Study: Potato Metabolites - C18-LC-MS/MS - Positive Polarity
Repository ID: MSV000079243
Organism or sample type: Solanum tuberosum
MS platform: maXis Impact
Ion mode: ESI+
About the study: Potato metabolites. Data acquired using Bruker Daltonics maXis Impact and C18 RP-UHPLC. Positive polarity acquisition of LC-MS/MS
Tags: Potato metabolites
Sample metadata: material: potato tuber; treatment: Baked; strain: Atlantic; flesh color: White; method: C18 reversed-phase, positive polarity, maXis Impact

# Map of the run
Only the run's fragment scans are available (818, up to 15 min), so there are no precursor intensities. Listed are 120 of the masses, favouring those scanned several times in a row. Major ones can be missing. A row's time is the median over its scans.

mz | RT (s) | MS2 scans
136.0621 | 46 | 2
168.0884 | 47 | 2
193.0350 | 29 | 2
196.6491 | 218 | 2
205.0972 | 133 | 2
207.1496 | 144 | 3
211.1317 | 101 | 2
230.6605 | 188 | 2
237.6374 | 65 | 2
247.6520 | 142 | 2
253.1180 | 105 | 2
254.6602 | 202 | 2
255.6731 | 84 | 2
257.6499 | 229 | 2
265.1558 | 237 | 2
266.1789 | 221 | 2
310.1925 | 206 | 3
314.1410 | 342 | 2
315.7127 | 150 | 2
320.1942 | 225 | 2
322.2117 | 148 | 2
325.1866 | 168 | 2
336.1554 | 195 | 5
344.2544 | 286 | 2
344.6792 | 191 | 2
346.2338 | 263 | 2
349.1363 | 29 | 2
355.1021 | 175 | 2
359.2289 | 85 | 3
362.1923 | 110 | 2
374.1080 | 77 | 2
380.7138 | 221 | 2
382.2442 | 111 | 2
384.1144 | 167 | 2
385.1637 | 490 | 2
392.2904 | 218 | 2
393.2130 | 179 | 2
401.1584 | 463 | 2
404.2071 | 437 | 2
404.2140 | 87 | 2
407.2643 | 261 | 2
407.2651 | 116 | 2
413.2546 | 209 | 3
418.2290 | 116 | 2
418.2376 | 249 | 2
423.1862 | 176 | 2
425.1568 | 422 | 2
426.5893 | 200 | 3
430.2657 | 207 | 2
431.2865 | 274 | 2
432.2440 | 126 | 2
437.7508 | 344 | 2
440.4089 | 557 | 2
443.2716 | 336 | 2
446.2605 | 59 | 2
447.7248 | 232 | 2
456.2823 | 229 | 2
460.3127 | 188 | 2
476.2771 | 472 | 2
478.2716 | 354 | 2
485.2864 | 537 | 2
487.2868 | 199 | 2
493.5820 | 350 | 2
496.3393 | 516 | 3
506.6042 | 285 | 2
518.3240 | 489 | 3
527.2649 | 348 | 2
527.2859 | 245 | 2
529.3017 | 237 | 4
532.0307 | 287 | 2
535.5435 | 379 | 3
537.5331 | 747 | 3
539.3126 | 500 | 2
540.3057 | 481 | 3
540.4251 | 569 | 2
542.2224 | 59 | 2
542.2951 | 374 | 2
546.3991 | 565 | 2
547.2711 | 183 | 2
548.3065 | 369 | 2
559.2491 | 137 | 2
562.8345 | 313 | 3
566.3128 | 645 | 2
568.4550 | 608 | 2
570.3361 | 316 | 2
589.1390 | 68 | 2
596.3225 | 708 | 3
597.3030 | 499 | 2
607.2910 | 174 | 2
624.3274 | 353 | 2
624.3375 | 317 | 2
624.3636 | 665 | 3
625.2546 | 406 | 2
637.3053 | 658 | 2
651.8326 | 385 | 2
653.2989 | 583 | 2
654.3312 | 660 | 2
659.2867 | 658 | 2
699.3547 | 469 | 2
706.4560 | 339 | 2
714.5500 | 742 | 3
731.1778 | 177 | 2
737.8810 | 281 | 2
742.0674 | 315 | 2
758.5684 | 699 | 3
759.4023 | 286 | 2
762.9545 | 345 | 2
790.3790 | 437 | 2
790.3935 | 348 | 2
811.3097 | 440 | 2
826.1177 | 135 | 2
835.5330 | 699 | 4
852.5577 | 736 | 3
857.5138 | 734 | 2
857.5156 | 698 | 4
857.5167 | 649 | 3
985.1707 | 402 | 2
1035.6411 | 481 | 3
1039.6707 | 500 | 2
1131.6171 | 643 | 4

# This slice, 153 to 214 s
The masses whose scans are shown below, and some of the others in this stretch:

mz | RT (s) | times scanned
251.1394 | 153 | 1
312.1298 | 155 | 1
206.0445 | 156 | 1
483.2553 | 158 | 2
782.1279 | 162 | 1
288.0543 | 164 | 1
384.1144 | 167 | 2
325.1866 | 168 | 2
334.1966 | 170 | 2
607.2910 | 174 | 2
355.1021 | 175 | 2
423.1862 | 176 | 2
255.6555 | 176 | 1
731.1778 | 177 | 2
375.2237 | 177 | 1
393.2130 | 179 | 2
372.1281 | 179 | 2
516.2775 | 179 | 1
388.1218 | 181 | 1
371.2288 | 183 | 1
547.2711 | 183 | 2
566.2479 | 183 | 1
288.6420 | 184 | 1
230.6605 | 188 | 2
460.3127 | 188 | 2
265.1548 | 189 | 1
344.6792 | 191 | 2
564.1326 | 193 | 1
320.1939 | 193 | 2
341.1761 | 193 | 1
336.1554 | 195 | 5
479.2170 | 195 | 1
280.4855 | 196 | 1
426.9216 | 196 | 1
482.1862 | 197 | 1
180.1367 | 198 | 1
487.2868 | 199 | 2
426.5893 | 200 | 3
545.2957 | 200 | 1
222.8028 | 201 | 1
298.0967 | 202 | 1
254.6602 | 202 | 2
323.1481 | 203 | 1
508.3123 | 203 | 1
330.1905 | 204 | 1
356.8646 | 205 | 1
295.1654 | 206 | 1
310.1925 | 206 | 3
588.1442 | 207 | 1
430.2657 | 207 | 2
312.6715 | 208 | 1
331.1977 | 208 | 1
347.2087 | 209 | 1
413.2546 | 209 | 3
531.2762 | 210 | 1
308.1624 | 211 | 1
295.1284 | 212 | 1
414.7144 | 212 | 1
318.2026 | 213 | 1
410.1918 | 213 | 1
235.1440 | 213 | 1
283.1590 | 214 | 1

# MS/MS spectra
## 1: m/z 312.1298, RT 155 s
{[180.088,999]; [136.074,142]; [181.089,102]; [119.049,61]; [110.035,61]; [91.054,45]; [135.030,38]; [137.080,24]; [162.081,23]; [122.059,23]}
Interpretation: Ion C12H18N5O5+, likely [M+H]+ of C12H17N5O5; structure open.
Assigned peaks:
180.088: C7H10N5O+
119.049: C8H7O+
110.035: C4H4N3O+
91.054: C7H7+
Ranked candidates for C12H17N5O5 [M+H]+:
N2,N2-Dimethylguanosine, CN(C)c1nc2c(ncn2C2OC(CO)C(O)C2O)c(=O)[nH]1 0.26
CCNc1nc2c(=O)[nH]cnc2n1C1OC(CO)C(O)C1O 0.04
none of these 0.70

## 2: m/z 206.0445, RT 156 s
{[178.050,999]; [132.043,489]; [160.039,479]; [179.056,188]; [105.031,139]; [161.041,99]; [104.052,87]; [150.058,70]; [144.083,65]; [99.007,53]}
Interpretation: Ion formula probably C10H8NO4+. The call may need more than this one scan.
Assigned peaks:
178.050: C9H8NO3+ (loss of CO)
160.039: C9H6NO2+ (loss of CH2O2)
132.043: C8H6NO+ (loss of C2H2O3)
99.007: C4H3O3+
Ranked candidates for C10H7NO4 [M+H]+:
xanthurenic acid, O=C(O)c1cc(O)c2cccc(O)c2n1 0.34
none of these 0.66

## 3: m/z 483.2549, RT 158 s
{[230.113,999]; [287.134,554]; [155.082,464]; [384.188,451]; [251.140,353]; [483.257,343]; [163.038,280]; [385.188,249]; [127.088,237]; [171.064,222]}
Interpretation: Ion C21H35N6O7+, likely [M+H]+ of C21H34N6O7; structure open.
Assigned peaks:
483.257: precursor
385.188: C20H25N4O4+
384.188: C16H26N5O6+ (loss of C5H9NO)
287.134: C11H19N4O5+
251.140: C13H19N2O3+
230.113: C9H16N3O4+
155.082: C7H11N2O2+
127.088: C6H11N2O+
Ranked candidates for C21H34N6O7 [M+H]+:
CC(C)C(N)C(=O)N1CCCC1C(=O)NCC(=O)N1CCCC1C(=O)NC(CC(N)=O)C(=O)O (in silico) 0.21
none of these 0.79

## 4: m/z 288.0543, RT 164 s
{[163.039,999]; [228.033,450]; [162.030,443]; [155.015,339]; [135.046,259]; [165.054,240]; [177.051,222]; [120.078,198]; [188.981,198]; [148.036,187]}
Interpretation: Ion formula probably C11H14NO6S+.

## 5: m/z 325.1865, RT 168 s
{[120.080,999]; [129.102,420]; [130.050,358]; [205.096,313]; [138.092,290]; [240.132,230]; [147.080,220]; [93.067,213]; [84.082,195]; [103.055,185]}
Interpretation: Low-mass fragments fit 138.092 C8H12NO+, 130.050 C5H8NO3+, 103.055 C8H7+, 84.082 C5H10N+. Often a marker: 84.082 (lysine or pipecolate immonium); isomers are possible. Candidate ion formulas, none certain: C15H25N4O4+ 0.16.

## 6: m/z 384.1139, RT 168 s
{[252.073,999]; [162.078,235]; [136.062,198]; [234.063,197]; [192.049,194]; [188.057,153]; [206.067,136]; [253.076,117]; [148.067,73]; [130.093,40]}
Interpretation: [M+H]+ of C14H17N5O8. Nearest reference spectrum S-N6-succinyladenosine, C(=O)(O)C(CC(=O)O)Nc1ncnc2c1ncn2C1OC(CO)C(O)C1O; the fit is partial, so an isomer is as likely. Class: Nucleosides, nucleotides, and analogues > Purine nucleosides.
Assigned peaks:
252.073: C9H10N5O4+
234.063: C9H8N5O3+
206.067: C8H8N5O2+
188.057: C8H6N5O+
162.078: C7H8N5+
136.062: C5H6N5+

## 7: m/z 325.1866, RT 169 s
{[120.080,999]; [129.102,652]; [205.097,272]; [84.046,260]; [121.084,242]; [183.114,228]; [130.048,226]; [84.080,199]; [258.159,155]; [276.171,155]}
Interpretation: Low-mass fragments fit 84.080 C5H10N+. Often a marker: 84.080 (lysine or pipecolate immonium); isomers are possible. Candidate ion formulas, none certain: C15H25N4O4+ 0.15.

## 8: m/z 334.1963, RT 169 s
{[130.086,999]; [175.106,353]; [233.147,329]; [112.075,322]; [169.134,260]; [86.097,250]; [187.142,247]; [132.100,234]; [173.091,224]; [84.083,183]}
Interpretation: Low-mass fragments fit 86.097 C5H12N+. Often a marker: 86.097 (leucine or isoleucine immonium); isomers are possible.

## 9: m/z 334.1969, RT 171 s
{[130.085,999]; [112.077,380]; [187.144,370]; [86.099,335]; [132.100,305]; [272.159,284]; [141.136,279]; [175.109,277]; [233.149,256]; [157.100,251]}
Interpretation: Unassigned.

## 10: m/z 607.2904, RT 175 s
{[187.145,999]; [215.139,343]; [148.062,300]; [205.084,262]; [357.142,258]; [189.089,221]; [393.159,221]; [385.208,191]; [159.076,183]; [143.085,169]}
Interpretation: Low-mass fragments fit 143.085 C11H11+.

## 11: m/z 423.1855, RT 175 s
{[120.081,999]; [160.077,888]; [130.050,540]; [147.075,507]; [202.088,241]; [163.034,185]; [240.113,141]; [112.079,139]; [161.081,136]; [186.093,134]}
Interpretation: Low-mass fragments fit 147.075 C5H11N2O3+, 130.050 C5H8NO3+.

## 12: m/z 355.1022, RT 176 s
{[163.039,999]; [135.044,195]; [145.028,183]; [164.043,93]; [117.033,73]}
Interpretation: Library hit: Chlorogenic Acid; C16H18O9; [M+H]+; O=C(C=Cc1ccc(O)c(O)c1)OC1CC(O)(C(=O)O)CC(O)C1O. The isomer Cryptochlorogenic acid (O=C(C=Cc1ccc(O)c(O)c1)OC1C(O)CC(O)(C(=O)O)CC1O) fits about as well.
Assigned peaks:
163.039: C9H7O3+
145.028: C9H5O2+
135.044: C8H7O2+
117.033: C8H5O+

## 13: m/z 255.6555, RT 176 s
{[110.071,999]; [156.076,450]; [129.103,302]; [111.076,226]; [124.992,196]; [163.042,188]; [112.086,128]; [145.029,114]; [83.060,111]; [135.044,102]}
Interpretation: No confident match or formula.

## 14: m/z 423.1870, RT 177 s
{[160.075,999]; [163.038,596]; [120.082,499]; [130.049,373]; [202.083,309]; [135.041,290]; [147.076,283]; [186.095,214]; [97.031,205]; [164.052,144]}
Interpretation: Low-mass fragments fit 130.049 C5H8NO3+.

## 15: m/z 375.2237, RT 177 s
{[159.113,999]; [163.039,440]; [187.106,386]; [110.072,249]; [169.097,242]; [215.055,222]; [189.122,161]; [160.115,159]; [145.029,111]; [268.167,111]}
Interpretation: Unknown.

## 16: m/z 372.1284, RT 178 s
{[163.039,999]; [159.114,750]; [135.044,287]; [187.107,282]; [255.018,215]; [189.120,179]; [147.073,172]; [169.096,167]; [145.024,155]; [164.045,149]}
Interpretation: Comes out with scan 12, and the two masses fit one molecule, C16H18O9, as [M+H]+ there and [M+NH4]+ here. That would make the ion C16H22NO9+.

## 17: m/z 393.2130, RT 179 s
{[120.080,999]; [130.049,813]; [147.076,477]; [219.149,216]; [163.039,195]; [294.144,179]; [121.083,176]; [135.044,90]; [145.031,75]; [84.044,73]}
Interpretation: Tentatively Val-Phe-Gln, CC(C)C(N)C(=O)NC(Cc1ccccc1)C(=O)NC(CCC(N)=O)C(=O)O or a related isomer (C19H28N4O5, [M+H]+). Class: Polypeptides.
Assigned peaks:
294.144: C14H20N3O4+ (loss of C5H9NO)
219.149: C13H19N2O+
163.039: C9H7O3+
147.076: C5H11N2O3+
135.044: C8H7O2+
130.049: C5H8NO3+
84.044: C4H6NO+
Ranked candidates for C19H28N4O5 [M+H]+:
Val-Phe-Gln, CC(C)C(N)C(=O)NC(Cc1ccccc1)C(=O)NC(CCC(N)=O)C(=O)O 0.38
Phe-Val-Gln, CC(C)C(NC(=O)C(N)Cc1ccccc1)C(=O)NC(CCC(N)=O)C(=O)O 0.10
none of these 0.52

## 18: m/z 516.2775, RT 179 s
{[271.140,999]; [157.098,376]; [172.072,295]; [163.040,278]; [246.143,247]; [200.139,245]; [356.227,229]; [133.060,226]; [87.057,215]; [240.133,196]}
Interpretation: No confident match or formula.

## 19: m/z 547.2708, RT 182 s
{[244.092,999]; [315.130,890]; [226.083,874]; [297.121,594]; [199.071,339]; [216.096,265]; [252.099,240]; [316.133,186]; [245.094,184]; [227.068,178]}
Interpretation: Ion C22H39N6O10+, likely [M+H]+ of C22H38N6O10; structure open. Class: Carboxylic acids and derivatives.
Assigned peaks:
252.099: C11H14N3O4+
244.092: C9H14N3O5+
226.083: C9H12N3O4+
216.096: C6H12N6O3+•

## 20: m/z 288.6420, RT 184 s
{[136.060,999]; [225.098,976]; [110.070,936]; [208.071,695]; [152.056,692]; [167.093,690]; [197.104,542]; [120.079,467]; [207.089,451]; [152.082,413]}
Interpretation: Not annotated.

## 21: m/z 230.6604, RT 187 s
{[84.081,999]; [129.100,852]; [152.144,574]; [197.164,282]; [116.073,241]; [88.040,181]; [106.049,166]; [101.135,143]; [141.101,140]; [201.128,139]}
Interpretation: No confident match or formula.

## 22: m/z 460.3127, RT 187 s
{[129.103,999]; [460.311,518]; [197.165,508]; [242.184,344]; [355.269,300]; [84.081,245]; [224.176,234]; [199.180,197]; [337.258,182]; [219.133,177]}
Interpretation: Ion C21H42N5O6+, likely [M+H]+ of C21H41N5O6; structure open. Class: Polypeptides.
Assigned peaks:
460.311: precursor
355.269: C18H35N4O3+
224.176: C12H22N3O+
219.133: C9H19N2O4+
199.180: C11H23N2O+
197.165: C11H21N2O+
84.081: C5H10N+

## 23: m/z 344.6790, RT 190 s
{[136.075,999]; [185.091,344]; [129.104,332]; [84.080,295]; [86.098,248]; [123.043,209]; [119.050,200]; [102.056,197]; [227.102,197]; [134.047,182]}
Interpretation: Low-mass fragments fit 84.080 C5H10N+. Often a marker: 84.080 (lysine or pipecolate immonium); isomers are possible.

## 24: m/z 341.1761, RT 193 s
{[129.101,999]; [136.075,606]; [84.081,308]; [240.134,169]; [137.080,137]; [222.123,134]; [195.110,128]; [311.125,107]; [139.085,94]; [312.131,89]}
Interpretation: Low-mass fragments fit 84.081 C5H10N+. Often a marker: 84.081 (lysine or pipecolate immonium); isomers are possible.

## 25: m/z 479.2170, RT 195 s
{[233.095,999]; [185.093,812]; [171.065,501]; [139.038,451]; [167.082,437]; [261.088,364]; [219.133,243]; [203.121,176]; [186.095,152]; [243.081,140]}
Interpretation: Candidate ion formulas, none certain: C19H35N4O8S+ 0.12.

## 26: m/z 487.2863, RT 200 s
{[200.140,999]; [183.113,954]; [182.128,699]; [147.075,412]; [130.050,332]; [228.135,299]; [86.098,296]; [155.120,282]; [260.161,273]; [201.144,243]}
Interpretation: Ion C21H39N6O7+, likely [M+H]+ of C21H38N6O7; structure open. Class: Polypeptides.
Assigned peaks:
260.161: C11H22N3O4+
228.135: C10H18N3O3+
200.140: C9H18N3O2+
183.113: C9H15N2O2+
182.128: C9H16N3O+
130.050: C5H8NO3+
Ranked candidates for C21H38N6O7 [M+H]+:
CC(C)CC(NC(=O)C(NC(=O)C(N)CCC(N)=O)C(C)C)C(=O)NC(CCC(N)=O)C(=O)O (in silico) 0.11
CCC(C)C(NC(=O)C(NC(=O)C(N)CCC(N)=O)C(C)C)C(=O)NC(CCC(N)=O)C(=O)O (in silico) 0.04
none of these 0.85

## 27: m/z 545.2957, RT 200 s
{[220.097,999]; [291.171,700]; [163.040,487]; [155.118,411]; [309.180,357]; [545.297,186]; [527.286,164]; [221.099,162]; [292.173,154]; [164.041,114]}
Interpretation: Mass differences fit H2O to 527.286. Low-mass fragments fit 155.118 C8H15N2O+. Candidate ion formulas, none certain: C28H41N4O7+ 0.11.

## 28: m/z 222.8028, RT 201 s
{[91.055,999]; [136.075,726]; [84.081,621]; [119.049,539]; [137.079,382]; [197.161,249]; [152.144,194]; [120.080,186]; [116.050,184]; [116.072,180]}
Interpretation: Not annotated.

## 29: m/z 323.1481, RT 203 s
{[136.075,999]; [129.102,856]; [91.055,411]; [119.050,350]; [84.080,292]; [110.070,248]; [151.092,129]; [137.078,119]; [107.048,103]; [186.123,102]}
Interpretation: Low-mass fragments fit 91.055 C7H7+, 84.080 C5H10N+. Often a marker: 91.055 (benzyl or tropylium), 84.080 (lysine or pipecolate immonium); isomers are possible.

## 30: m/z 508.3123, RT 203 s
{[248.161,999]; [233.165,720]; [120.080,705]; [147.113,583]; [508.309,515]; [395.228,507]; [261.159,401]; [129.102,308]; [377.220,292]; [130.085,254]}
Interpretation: Ion C25H42N5O6+, likely [M+H]+ of C25H41N5O6; structure open. Class: Polypeptides.
Assigned peaks:
508.309: precursor
395.228: C19H31N4O5+
261.159: C15H21N2O2+
248.161: C10H22N3O4+
233.165: C14H21N2O+
147.113: C6H15N2O2+
130.085: C6H12NO2+
Ranked candidates for C25H41N5O6 [M+H]+:
CCC(C)C(N)C(=O)NC(Cc1ccccc1)C(=O)NC(C(=O)NC(CCCCN)C(=O)O)C(C)O (in silico) 0.12
none of these 0.88

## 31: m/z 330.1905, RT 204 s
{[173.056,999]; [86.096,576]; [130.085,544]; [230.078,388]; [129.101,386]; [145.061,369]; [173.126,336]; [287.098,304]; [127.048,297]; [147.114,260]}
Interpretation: Low-mass fragments fit 86.096 C5H12N+.

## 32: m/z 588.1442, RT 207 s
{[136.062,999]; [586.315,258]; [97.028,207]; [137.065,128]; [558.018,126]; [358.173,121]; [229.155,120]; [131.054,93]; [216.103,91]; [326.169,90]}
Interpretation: Ion formula probably C20H27N7O12P+.
Assigned peaks:
216.103: C13H14NO2+
97.028: C5H5O2+
Ranked candidates for C20H26N7O12P [M+H]+:
CC1(O)C(OP(=O)(O)OCC2OC(n3cnc4c(N)ncnc43)C(O)C2O)C(CO)OC1n1ccc(=O)[nH]c1=O 0.11
Nc1ncnc2c1ncn2C1OC(CO)C(OP(=O)(O)COCC2OC(n3ccc(=O)[nH]c3=O)C(O)C2O)C1O 0.09
CC1(OP(=O)(O)OCC2OC(n3cnc4c(N)ncnc43)C(O)C2O)C(CO)OC(n2ccc(=O)[nH]c2=O)C1O 0.08
Nc1ncnc2c1ncn2C1OC(CO)C(O)C1OCP(=O)(O)OCC1OC(n2ccc(=O)[nH]c2=O)C(O)C1O 0.06
none of these 0.66

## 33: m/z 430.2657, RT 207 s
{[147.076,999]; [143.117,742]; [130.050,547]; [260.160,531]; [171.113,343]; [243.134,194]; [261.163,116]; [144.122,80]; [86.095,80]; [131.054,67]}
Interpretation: Ion C19H36N5O6+, likely [M+H]+ of C19H35N5O6; structure open.
Assigned peaks:
260.160: C11H22N3O4+
243.134: C11H19N2O4+
171.113: C8H15N2O2+
147.076: C5H11N2O3+
143.117: C7H15N2O+
130.050: C5H8NO3+
86.095: C5H12N+
Ranked candidates for C19H35N5O6 [M+H]+:
CC(C)CC(NC(=O)C(NC(=O)C(C)N)C(C)C)C(=O)NC(CCC(N)=O)C(=O)O (in silico) 0.09
CCC(C)C(NC(=O)C(NC(=O)C(C)N)C(C)C)C(=O)NC(CCC(N)=O)C(=O)O (in silico) 0.03
none of these 0.88

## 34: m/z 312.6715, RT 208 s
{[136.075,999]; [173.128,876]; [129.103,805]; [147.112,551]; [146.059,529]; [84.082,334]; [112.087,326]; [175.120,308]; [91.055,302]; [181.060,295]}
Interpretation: Low-mass fragments fit 91.055 C7H7+, 84.082 C5H10N+. Often a marker: 91.055 (benzyl or tropylium), 84.082 (lysine or pipecolate immonium); isomers are possible.

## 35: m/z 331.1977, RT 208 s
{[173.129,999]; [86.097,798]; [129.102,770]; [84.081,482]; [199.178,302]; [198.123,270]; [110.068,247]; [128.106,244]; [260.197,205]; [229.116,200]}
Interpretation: Low-mass fragments fit 86.097 C5H12N+, 84.081 C5H10N+. Often a marker: 86.097 (leucine or isoleucine immonium), 84.081 (lysine or pipecolate immonium); isomers are possible.

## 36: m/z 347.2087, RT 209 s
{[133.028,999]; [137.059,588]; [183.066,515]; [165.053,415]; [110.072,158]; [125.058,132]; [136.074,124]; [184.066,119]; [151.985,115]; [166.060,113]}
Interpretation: Unassigned.

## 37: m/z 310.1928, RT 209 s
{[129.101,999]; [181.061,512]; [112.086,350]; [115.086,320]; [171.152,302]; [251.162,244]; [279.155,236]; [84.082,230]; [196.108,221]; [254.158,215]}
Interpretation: Low-mass fragments fit 115.086 C5H11N2O+.

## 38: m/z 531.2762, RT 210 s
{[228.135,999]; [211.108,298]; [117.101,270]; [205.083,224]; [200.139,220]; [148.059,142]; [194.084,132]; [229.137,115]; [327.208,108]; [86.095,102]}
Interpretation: Low-mass fragments fit 117.101 C5H13N2O+, 86.095 C5H12N+.

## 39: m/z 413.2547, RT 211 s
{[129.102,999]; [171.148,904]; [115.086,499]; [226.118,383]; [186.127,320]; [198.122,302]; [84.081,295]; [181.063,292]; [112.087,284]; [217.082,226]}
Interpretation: Low-mass fragments fit 115.086 C5H11N2O+, 84.081 C5H10N+. Often a marker: 84.081 (lysine or pipecolate immonium); isomers are possible.

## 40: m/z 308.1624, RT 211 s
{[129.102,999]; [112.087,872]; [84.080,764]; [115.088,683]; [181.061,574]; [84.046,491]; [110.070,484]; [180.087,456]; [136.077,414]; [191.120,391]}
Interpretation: Low-mass fragments fit 136.077 C8H10NO+, 84.080 C5H10N+, 84.046 C4H6NO+. Often a marker: 136.077 (tyrosine immonium), 84.080 (lysine or pipecolate immonium), 84.046 (glutamate or glutamine fragment); isomers are possible.

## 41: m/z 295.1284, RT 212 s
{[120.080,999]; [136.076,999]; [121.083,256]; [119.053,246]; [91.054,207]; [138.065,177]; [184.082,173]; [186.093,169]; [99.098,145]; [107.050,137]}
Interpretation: Ion C14H19N2O5+, likely [M+H]+ of C14H18N2O5; structure open.

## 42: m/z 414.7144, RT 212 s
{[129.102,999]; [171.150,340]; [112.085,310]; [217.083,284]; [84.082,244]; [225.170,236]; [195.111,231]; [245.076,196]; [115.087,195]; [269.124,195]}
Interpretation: Low-mass fragments fit 171.150 C9H19N2O+, 115.087 C5H11N2O+, 84.082 C5H10N+. Often a marker: 84.082 (lysine or pipecolate immonium); isomers are possible.

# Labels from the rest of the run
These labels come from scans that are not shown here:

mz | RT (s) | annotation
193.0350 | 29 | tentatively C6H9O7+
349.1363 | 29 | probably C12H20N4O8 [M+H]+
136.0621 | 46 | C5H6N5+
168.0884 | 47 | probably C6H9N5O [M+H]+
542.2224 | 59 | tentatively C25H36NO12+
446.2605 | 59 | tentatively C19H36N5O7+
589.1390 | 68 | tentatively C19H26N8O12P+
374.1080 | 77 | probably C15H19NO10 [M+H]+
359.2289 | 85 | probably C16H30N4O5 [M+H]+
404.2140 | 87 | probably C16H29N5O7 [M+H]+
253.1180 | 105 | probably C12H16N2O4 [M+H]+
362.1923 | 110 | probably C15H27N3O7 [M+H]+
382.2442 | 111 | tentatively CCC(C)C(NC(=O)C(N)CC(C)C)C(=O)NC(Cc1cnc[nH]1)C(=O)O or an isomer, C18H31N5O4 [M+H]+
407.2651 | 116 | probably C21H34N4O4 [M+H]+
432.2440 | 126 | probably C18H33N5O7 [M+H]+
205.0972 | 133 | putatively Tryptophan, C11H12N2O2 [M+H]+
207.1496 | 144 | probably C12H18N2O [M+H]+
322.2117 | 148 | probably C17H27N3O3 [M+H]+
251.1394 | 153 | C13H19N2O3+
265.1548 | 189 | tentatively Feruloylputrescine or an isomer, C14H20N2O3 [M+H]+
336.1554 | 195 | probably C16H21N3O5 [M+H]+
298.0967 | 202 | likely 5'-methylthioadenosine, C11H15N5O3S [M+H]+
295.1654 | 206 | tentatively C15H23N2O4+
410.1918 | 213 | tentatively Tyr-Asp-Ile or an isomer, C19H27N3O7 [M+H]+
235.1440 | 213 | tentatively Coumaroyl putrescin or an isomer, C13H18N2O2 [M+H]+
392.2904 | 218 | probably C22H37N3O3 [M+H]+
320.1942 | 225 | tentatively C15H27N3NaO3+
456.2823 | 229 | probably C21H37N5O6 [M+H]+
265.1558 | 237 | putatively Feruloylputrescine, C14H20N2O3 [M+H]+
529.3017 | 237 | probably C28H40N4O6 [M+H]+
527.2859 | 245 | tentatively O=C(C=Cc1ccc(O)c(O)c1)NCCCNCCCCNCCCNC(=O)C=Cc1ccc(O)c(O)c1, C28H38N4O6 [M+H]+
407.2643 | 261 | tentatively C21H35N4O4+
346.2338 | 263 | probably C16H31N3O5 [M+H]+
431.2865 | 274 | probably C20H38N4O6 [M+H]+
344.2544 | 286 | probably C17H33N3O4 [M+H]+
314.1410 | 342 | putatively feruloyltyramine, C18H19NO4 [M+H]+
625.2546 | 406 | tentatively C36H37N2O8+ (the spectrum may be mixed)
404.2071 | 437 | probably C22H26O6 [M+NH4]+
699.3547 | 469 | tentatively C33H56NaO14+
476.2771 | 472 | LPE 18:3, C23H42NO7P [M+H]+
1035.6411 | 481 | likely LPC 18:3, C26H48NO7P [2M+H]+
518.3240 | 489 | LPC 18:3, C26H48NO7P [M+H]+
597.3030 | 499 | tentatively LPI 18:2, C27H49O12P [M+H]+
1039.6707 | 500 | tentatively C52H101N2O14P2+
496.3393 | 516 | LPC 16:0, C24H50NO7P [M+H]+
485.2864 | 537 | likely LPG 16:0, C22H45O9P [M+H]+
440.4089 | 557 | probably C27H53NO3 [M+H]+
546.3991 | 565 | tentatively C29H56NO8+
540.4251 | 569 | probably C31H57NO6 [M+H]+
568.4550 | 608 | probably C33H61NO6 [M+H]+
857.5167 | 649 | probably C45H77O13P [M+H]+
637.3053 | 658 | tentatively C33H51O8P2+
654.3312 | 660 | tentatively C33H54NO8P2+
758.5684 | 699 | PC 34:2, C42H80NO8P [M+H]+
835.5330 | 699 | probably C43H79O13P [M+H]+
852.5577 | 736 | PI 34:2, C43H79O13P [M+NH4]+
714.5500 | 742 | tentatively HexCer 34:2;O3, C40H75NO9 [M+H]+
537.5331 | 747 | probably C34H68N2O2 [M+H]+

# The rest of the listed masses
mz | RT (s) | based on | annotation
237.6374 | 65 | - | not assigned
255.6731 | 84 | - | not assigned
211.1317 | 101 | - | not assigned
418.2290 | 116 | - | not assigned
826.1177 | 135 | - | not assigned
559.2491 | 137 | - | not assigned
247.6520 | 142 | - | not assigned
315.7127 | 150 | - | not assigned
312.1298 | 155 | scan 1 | probably C12H17N5O5 [M+H]+
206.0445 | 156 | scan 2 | tentatively C10H8NO4+
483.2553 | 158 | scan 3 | probably C21H34N6O7 [M+H]+
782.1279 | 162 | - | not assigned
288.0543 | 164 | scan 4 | tentatively C11H14NO6S+
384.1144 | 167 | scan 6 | tentatively S-N6-succinyladenosine or an isomer, C14H17N5O8 [M+H]+
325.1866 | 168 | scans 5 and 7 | not assigned
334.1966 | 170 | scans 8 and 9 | not assigned
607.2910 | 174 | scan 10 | not assigned
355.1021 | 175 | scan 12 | putatively Chlorogenic Acid or an isomer, C16H18O9 [M+H]+
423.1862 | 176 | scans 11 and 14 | not assigned
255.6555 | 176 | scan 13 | not assigned
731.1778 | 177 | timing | probably [2M+Na]+ of the molecule that gives 355.1021 (putatively Chlorogenic Acid or an isomer)
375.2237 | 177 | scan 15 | not assigned
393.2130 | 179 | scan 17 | tentatively Val-Phe-Gln or an isomer, C19H28N4O5 [M+H]+
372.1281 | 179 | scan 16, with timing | probably [M+NH4]+ of the molecule that gives 355.1021 (putatively Chlorogenic Acid or an isomer)
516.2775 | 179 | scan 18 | not assigned
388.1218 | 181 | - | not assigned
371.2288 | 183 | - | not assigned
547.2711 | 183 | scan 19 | probably C22H38N6O10 [M+H]+
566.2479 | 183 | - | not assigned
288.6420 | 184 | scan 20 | not assigned
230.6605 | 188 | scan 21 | not assigned
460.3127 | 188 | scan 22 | probably C21H41N5O6 [M+H]+
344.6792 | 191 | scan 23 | not assigned
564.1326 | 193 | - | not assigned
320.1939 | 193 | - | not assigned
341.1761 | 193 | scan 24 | not assigned
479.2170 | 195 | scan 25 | not assigned
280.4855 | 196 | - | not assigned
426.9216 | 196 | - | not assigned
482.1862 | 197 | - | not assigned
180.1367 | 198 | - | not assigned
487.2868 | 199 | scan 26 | probably C21H38N6O7 [M+H]+
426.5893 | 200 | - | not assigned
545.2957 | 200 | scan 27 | not assigned
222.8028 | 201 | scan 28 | not assigned
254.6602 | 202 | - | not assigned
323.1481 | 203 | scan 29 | not assigned
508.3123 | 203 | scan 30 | probably C25H41N5O6 [M+H]+
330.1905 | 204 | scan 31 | not assigned
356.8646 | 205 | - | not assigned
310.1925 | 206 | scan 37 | not assigned
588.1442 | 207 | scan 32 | tentatively C20H27N7O12P+
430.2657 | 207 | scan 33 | probably C19H35N5O6 [M+H]+
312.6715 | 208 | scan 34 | not assigned
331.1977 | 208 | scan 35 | not assigned
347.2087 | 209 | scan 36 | not assigned
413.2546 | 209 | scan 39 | not assigned
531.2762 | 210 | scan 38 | not assigned
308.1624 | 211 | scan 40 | not assigned
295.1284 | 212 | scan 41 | probably C14H18N2O5 [M+H]+
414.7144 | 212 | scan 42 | not assigned
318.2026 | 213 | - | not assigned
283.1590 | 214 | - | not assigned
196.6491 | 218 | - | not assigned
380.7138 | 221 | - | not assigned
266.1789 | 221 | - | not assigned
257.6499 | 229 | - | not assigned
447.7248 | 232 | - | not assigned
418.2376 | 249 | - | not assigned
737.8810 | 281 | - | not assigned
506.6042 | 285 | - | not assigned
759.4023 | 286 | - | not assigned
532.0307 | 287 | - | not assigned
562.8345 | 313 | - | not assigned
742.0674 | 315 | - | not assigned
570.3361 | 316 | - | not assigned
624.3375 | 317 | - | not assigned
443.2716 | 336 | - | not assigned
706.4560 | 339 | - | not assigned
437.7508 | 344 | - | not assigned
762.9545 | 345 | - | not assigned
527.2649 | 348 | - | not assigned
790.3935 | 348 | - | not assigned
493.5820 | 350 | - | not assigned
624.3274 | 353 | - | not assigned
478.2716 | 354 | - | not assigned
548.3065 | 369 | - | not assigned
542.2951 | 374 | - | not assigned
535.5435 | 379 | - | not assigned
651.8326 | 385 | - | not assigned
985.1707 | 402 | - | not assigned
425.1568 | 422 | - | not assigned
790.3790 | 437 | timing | probably [2M+NH4]+ of the molecule that gives 404.2071 (C22H26O6)
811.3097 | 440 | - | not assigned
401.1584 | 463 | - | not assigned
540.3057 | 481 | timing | probably [M+Na]+ of the molecule that gives 1035.6411 (likely LPC 18:3)
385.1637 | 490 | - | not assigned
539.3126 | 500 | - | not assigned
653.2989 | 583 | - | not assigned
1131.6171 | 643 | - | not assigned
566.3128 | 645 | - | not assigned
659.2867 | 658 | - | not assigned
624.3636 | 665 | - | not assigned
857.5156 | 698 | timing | probably [M+Na]+ of the molecule that gives 835.5330 (C43H79O13P)
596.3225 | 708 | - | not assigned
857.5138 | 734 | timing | probably [M+Na]+ of the molecule that gives 852.5577 (PI 34:2)

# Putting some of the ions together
- At 175 s, 3 masses probably come from one molecule, putatively Chlorogenic Acid or an isomer (C16H18O9): 355.1021 [M+H]+, 372.1281 [M+NH4]+ and 731.1778 [2M+Na]+.
- At 437 s, 2 masses probably come from one molecule, C22H26O6: 404.2071 [M+NH4]+ and 790.3790 [2M+NH4]+.
- At 481 s, 2 masses probably come from one molecule, likely LPC 18:3 (C26H48NO7P): 1035.6411 [2M+H]+ and 540.3057 [M+Na]+.
- At 699 s, 2 masses probably come from one molecule, C43H79O13P: 835.5330 [M+H]+ and 857.5156 [M+Na]+.
- At 736 s, 2 masses probably come from one molecule, PI 34:2 (C43H79O13P): 852.5577 [M+NH4]+ and 857.5138 [M+Na]+.